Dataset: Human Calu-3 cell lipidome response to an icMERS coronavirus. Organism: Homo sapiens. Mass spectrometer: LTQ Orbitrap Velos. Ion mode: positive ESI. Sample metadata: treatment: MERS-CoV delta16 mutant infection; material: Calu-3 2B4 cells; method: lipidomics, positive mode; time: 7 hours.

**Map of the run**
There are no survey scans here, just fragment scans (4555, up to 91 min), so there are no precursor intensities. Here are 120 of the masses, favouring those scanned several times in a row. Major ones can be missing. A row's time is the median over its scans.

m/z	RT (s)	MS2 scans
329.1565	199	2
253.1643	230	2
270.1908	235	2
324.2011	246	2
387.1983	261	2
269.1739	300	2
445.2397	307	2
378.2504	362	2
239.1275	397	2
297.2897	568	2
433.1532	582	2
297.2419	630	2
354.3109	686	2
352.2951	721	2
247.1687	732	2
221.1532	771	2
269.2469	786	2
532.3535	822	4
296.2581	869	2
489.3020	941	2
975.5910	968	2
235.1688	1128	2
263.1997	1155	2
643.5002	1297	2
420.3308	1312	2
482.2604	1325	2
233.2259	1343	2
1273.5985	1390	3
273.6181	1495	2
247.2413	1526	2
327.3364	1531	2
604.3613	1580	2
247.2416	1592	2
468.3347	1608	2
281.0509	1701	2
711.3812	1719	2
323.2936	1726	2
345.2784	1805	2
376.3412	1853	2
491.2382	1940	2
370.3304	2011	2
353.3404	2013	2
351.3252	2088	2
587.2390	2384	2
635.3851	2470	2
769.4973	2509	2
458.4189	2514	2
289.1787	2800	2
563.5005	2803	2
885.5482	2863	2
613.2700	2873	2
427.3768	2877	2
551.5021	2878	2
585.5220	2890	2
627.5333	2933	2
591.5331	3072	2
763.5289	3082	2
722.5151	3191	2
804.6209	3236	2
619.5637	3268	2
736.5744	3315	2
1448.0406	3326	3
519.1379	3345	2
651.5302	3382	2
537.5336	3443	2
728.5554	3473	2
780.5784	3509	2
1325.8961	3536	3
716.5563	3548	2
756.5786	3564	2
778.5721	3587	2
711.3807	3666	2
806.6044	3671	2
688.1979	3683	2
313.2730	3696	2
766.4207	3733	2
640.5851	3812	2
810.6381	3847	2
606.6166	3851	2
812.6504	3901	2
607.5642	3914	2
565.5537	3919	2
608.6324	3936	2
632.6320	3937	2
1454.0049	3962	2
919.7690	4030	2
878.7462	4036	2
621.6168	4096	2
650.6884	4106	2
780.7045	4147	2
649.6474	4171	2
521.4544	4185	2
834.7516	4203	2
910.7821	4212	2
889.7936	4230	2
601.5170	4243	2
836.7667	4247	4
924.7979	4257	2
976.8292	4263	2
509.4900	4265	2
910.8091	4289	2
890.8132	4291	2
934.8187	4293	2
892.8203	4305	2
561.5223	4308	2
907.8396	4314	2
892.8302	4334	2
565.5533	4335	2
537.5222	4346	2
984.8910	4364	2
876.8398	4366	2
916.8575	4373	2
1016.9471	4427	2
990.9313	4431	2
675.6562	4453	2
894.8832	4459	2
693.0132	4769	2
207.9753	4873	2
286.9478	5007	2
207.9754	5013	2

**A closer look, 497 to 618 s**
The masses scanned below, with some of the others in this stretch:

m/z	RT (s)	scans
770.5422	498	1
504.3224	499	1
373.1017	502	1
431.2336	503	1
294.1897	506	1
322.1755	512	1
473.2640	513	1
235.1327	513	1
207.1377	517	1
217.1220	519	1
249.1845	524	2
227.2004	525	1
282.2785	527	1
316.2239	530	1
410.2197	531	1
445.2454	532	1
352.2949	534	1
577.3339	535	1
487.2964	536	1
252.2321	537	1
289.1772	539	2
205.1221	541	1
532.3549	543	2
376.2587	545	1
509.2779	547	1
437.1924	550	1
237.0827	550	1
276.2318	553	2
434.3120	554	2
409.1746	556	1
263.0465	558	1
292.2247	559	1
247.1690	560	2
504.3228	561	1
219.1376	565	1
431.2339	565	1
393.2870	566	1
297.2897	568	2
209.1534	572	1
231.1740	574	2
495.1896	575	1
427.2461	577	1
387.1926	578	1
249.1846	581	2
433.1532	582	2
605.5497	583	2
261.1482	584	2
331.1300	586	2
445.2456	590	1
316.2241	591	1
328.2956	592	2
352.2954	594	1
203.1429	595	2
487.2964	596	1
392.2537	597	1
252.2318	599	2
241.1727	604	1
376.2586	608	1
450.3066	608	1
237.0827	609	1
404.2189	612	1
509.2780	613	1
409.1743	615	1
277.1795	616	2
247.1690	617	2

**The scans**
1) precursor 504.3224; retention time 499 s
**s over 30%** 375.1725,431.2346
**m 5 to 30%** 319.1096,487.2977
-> Losses from the precursor: NH3 to 487.2977. Tentative composition C29H47NO4P+. Confidence 0.59.
Chance of each structure for C29H43O4P [M+NH4]+:
CC(C)(C)c1cc2c(c(C(C)(C)C)c1)OP(=O)(O)Oc1c(cc(C(C)(C)C)cc1C(C)(C)C)C2 0.47
other 0.53

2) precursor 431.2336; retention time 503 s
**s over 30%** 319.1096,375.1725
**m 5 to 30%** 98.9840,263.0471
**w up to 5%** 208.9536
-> Losses from the precursor: C4H8 to 375.1725. Ranked ion formulas (unconfirmed): C25H36O4P+, score 0.35. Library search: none.

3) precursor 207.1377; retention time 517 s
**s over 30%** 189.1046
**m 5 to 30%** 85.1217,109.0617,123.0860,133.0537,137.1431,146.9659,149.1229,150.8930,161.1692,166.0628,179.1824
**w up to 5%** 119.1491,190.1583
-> The ion is C13H19O2+. A better scan would help confirm this. Much of the strong signal is not assigned to this ion.

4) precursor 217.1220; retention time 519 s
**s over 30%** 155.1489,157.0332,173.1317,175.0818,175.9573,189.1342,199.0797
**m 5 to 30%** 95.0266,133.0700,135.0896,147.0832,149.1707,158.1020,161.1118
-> The ion is C14H17O2+. A better scan would help confirm this. Much of the strong signal is not assigned to this ion.

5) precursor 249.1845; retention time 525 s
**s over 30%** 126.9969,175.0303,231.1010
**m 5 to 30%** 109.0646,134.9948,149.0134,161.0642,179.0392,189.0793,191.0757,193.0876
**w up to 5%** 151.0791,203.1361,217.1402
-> The ion is C16H25O2+. A better scan would help confirm this. Much of the strong signal is not assigned to this ion.

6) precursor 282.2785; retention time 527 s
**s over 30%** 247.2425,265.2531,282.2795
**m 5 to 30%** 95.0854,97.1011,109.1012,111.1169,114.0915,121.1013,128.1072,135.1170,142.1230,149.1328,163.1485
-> Losses from the precursor: NH3 to 265.2531, H2O + NH3 to 247.2425. A weak lead: FA 18:1 amide, C18H35NO, [M+H]+. Confidence 0.61.

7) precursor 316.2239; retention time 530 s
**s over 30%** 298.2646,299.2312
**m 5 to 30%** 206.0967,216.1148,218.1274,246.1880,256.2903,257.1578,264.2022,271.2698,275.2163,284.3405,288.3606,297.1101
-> Tentative composition C18H31NNaO2+. This ion alone may not settle the call.

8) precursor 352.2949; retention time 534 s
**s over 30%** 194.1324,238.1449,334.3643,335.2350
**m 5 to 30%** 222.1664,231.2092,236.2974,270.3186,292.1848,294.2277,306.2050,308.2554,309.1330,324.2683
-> Tentative composition C20H38N3O2+. A better scan would help confirm this. Much of the strong signal is not assigned to this ion.

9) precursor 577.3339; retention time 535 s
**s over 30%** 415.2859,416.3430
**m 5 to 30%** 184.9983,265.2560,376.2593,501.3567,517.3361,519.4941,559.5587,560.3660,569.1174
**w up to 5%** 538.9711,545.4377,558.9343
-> Likely formula C30H50O9 ([M+Na]+, ion C30H50NaO9+). A better scan would help confirm this. Confidence 0.90.
Chance of each structure for C30H50O9 [M+Na]+:
CC(CCC(=O)OC1OC(CO)C(O)C(O)C1O)C1CCC2C3C(O)CC4CC(O)CCC4(C)C3CCC12C 0.06
deoxycholayl-24-galactoside, CC(CCC(=O)OC1OC(CO)C(O)C(O)C1O)C1CCC2C3CCC4CC(O)CCC4(C)C3CC(O)C12C 0.04
other 0.90

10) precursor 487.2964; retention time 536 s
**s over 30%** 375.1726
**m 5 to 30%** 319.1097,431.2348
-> Losses from the precursor: C4H8 to 431.2348. Tentatively CC(C)(C)c1cc2c(c(C(C)(C)C)c1)OP(=O)(O)Oc1c(cc(C(C)(C)C)cc1C(C)(C)C)C2 (C29H43O4P, [M+H]+). Confidence 0.54.
Chance of each structure for C29H43O4P [M+H]+:
CC(C)(C)c1cc2c(c(C(C)(C)C)c1)OP(=O)(O)Oc1c(cc(C(C)(C)C)cc1C(C)(C)C)C2 0.54
CC(C)(C)c1ccc2c(C(C)(C)C)c1Cc1c(C(C)(C)C)ccc(c1C(C)(C)C)OP(=O)(O)O2 0.04
COP1(=O)Oc2c(cc(C(C)(C)C)cc2C(C)(C)C)-c2cc(C(C)(C)C)cc(C(C)(C)C)c2O1 0.04
CC(C)(C)c1cc2c(c(C(C)(C)C)c1)Cc1c(cc(C(C)(C)C)cc1C(C)(C)C)OP(=O)(O)O2 0.04
other 0.34

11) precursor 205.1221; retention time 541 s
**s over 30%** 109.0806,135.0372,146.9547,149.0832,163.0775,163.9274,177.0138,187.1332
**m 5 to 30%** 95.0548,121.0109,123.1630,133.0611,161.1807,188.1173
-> Tentative composition C13H17O2+. A better scan would help confirm this. Much of the strong signal is not assigned to this ion.

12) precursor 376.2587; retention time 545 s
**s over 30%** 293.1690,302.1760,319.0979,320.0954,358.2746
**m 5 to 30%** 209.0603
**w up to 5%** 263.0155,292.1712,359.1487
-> Tentative composition C21H34N3O3+. This ion alone may not settle the call.

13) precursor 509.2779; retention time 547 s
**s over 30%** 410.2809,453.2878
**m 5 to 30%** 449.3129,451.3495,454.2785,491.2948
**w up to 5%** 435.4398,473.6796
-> Likely formula C29H43O4P ([M+Na]+, ion C29H43NaO4P+). Confidence 0.88. Likely class: Organic phosphoric acids and derivatives. This ion alone may not settle the call.

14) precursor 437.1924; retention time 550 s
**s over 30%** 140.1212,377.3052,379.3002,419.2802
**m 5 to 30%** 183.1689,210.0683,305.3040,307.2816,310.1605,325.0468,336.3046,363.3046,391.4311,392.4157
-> Tentative composition C24H30NaO6+. A better scan would help confirm this.

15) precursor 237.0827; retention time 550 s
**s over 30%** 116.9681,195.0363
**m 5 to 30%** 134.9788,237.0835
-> Likely inorganic or metal-containing ion. Confidence 0.93.

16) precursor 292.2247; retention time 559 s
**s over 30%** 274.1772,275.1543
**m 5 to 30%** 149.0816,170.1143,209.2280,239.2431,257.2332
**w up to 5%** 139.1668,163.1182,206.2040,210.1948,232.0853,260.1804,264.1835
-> Tentative composition C16H31NNaO2+. This ion alone may not settle the call. Much of the strong signal is not assigned to this ion.

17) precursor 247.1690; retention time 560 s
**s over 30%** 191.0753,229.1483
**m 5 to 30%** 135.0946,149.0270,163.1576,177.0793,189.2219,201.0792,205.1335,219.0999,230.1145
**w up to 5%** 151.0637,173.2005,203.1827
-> The ion is C16H23O2+. A better scan would help confirm this. Much of the strong signal is not assigned to this ion.

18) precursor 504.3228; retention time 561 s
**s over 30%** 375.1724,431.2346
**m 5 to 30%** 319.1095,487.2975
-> Losses from the precursor: NH3 to 487.2975. Tentative composition C29H47NO4P+. Confidence 0.59.
Chance of each structure for C29H43O4P [M+NH4]+:
CC(C)(C)c1cc2c(c(C(C)(C)C)c1)OP(=O)(O)Oc1c(cc(C(C)(C)C)cc1C(C)(C)C)C2 0.47
other 0.53

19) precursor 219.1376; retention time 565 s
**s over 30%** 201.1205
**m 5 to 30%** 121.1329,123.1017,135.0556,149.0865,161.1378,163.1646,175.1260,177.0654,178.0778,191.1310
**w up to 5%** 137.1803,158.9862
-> Tentative composition C14H19O2+. A better scan would help confirm this. Much of the strong signal is not assigned to this ion.

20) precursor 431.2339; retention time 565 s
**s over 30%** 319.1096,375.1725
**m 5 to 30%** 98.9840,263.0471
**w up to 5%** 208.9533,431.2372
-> Losses from the precursor: C4H8 to 375.1725. Ranked ion formulas (unconfirmed): C25H36O4P+, score 0.25. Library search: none.

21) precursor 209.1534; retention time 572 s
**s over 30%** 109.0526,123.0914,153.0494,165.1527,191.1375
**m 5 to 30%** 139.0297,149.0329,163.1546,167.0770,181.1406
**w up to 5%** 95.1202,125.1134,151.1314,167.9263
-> The ion is C13H21O2+. A better scan would help confirm this. Much of the strong signal is not assigned to this ion.

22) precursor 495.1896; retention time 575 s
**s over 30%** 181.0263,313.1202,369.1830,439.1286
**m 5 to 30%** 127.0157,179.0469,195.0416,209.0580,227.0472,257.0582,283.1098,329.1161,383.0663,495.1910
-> Losses from the precursor: C4H8 to 439.1286. Ranked ion formulas (unconfirmed): C21H37O9P2+, score 0.62. If right, neutral C21H36O9P2, [M+H]+. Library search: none.

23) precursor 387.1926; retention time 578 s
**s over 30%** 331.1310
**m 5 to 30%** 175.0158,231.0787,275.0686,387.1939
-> Losses from the precursor: C4H8 to 331.1310. Ranked ion formulas (unconfirmed): C19H32O6P+, score 0.35. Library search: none.

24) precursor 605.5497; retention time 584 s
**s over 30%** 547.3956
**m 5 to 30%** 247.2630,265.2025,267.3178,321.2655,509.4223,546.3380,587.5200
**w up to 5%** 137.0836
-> Tentative composition C39H73O4+. A better scan would help confirm this. Much of the strong signal is not assigned to this ion.

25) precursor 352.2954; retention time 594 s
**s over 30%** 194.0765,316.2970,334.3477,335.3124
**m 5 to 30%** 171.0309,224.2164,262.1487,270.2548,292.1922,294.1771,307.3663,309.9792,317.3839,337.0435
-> The ion is C20H38N3O2+. A better scan would help confirm this. Much of the strong signal is not assigned to this ion.

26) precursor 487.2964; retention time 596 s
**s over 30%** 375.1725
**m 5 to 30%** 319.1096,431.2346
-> Losses from the precursor: C4H8 to 431.2346. Tentatively CC(C)(C)c1cc2c(c(C(C)(C)C)c1)OP(=O)(O)Oc1c(cc(C(C)(C)C)cc1C(C)(C)C)C2 (C29H43O4P, [M+H]+). Confidence 0.54. Likely class: Organic phosphoric acids and derivatives.
Chance of each structure for C29H43O4P [M+H]+:
CC(C)(C)c1cc2c(c(C(C)(C)C)c1)OP(=O)(O)Oc1c(cc(C(C)(C)C)cc1C(C)(C)C)C2 0.54
CC(C)(C)c1ccc2c(C(C)(C)C)c1Cc1c(C(C)(C)C)ccc(c1C(C)(C)C)OP(=O)(O)O2 0.04
COP1(=O)Oc2c(cc(C(C)(C)C)cc2C(C)(C)C)-c2cc(C(C)(C)C)cc(C(C)(C)C)c2O1 0.04
CC(C)(C)c1cc2c(c(C(C)(C)C)c1)Cc1c(cc(C(C)(C)C)cc1C(C)(C)C)OP(=O)(O)O2 0.04
other 0.34

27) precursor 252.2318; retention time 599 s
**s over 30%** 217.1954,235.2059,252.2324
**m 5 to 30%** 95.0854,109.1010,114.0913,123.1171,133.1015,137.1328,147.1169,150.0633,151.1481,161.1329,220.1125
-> Losses from the precursor: NH3 to 235.2059, H2O + NH3 to 217.1954. Likely formula C16H29NO ([M+H]+, ion C16H30NO+). Confidence 0.84. Likely class: Fatty Acyls.

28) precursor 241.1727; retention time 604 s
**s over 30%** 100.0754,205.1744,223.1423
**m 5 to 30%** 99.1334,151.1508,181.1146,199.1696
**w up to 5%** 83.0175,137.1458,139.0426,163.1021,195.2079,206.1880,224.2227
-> The ion is C13H25N2S+. A better scan would help confirm this. Much of the strong signal is not assigned to this ion.

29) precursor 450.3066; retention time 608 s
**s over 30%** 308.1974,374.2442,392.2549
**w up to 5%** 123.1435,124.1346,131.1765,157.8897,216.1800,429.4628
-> No confident formula. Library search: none.

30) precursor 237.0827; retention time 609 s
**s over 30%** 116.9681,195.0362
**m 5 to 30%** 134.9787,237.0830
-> Likely inorganic or metal-containing ion. Confidence 0.93.

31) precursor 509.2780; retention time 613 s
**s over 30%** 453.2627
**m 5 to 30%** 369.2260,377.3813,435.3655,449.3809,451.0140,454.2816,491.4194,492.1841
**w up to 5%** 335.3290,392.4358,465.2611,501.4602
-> The ion is C29H43NaO4P+. This ion alone may not settle the call.

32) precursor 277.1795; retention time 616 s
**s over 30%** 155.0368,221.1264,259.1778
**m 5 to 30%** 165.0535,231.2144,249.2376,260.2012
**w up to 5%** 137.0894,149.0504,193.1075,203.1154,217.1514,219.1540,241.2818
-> The ion is C17H25O3+. A better scan would help confirm this. Much of the strong signal is not assigned to this ion.

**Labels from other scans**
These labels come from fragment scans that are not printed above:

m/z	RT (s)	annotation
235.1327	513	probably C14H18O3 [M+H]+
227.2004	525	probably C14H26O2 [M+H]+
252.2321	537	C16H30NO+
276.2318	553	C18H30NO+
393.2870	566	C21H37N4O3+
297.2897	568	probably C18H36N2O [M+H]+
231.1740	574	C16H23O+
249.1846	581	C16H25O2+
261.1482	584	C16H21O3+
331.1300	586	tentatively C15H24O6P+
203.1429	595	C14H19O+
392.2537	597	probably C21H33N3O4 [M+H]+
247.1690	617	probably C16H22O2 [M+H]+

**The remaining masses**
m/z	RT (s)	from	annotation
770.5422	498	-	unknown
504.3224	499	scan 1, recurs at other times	tentatively C29H47NO4P+ (perhaps background, or a peak's tail)
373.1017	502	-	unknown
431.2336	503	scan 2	unknown
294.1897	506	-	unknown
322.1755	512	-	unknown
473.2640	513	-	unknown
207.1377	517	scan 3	probably C13H19O2+ (the spectrum may be mixed)
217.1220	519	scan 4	probably C14H17O2+ (the spectrum may be mixed)
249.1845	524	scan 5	probably C16H25O2+ (the spectrum may be mixed)
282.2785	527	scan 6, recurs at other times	tentatively FA 18:1 amide, C18H35NO [M+H]+, usually a lab contaminant (perhaps background, or a peak's tail)
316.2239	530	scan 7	tentatively C18H31NNaO2+
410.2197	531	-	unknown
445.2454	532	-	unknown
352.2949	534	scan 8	tentatively C20H38N3O2+ (the spectrum may be mixed)
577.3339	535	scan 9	probably C30H50O9 [M+Na]+
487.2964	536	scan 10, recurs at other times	tentatively CC(C)(C)c1cc2c(c(C(C)(C)C)c1)OP(=O)(O)Oc1c(cc(C(C)(C)C)cc1C(C)(C)C)C2, C29H43O4P [M+H]+, usually a lab contaminant (perhaps background, or a peak's tail)
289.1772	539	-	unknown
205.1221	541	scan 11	tentatively C13H17O2+ (the spectrum may be mixed)
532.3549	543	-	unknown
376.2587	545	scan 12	tentatively C21H34N3O3+
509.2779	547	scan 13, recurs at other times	probably C29H43O4P [M+Na]+ (perhaps background, or a peak's tail)
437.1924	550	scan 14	tentatively C24H30NaO6+
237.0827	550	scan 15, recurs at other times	probably an inorganic or metal-containing ion (perhaps background, or a peak's tail)
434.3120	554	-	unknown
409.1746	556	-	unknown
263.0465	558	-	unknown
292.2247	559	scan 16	tentatively C16H31NNaO2+ (the spectrum may be mixed)
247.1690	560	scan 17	probably C16H23O2+ (the spectrum may be mixed)
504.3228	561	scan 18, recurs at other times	tentatively C29H47NO4P+ (perhaps background, or a peak's tail)
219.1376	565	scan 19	tentatively C14H19O2+ (the spectrum may be mixed)
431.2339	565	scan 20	unknown
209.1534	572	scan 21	probably C13H21O2+ (the spectrum may be mixed)
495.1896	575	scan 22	unknown
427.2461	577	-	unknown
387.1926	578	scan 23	unknown
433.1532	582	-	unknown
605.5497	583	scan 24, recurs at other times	tentatively C39H73O4+ (the spectrum may be mixed) (perhaps background, or a peak's tail)
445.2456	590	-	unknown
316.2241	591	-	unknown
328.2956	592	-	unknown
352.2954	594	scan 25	probably C20H38N3O2+ (the spectrum may be mixed)
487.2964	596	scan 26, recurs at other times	tentatively CC(C)(C)c1cc2c(c(C(C)(C)C)c1)OP(=O)(O)Oc1c(cc(C(C)(C)C)cc1C(C)(C)C)C2, C29H43O4P [M+H]+, usually a lab contaminant (perhaps background, or a peak's tail)
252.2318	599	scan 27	probably C16H29NO [M+H]+
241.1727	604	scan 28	probably C13H25N2S+ (the spectrum may be mixed)
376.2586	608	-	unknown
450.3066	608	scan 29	unknown
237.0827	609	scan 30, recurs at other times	probably an inorganic or metal-containing ion (perhaps background, or a peak's tail)
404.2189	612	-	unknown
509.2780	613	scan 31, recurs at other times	probably C29H43NaO4P+ (perhaps background, or a peak's tail)
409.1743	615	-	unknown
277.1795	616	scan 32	probably C17H25O3+ (the spectrum may be mixed)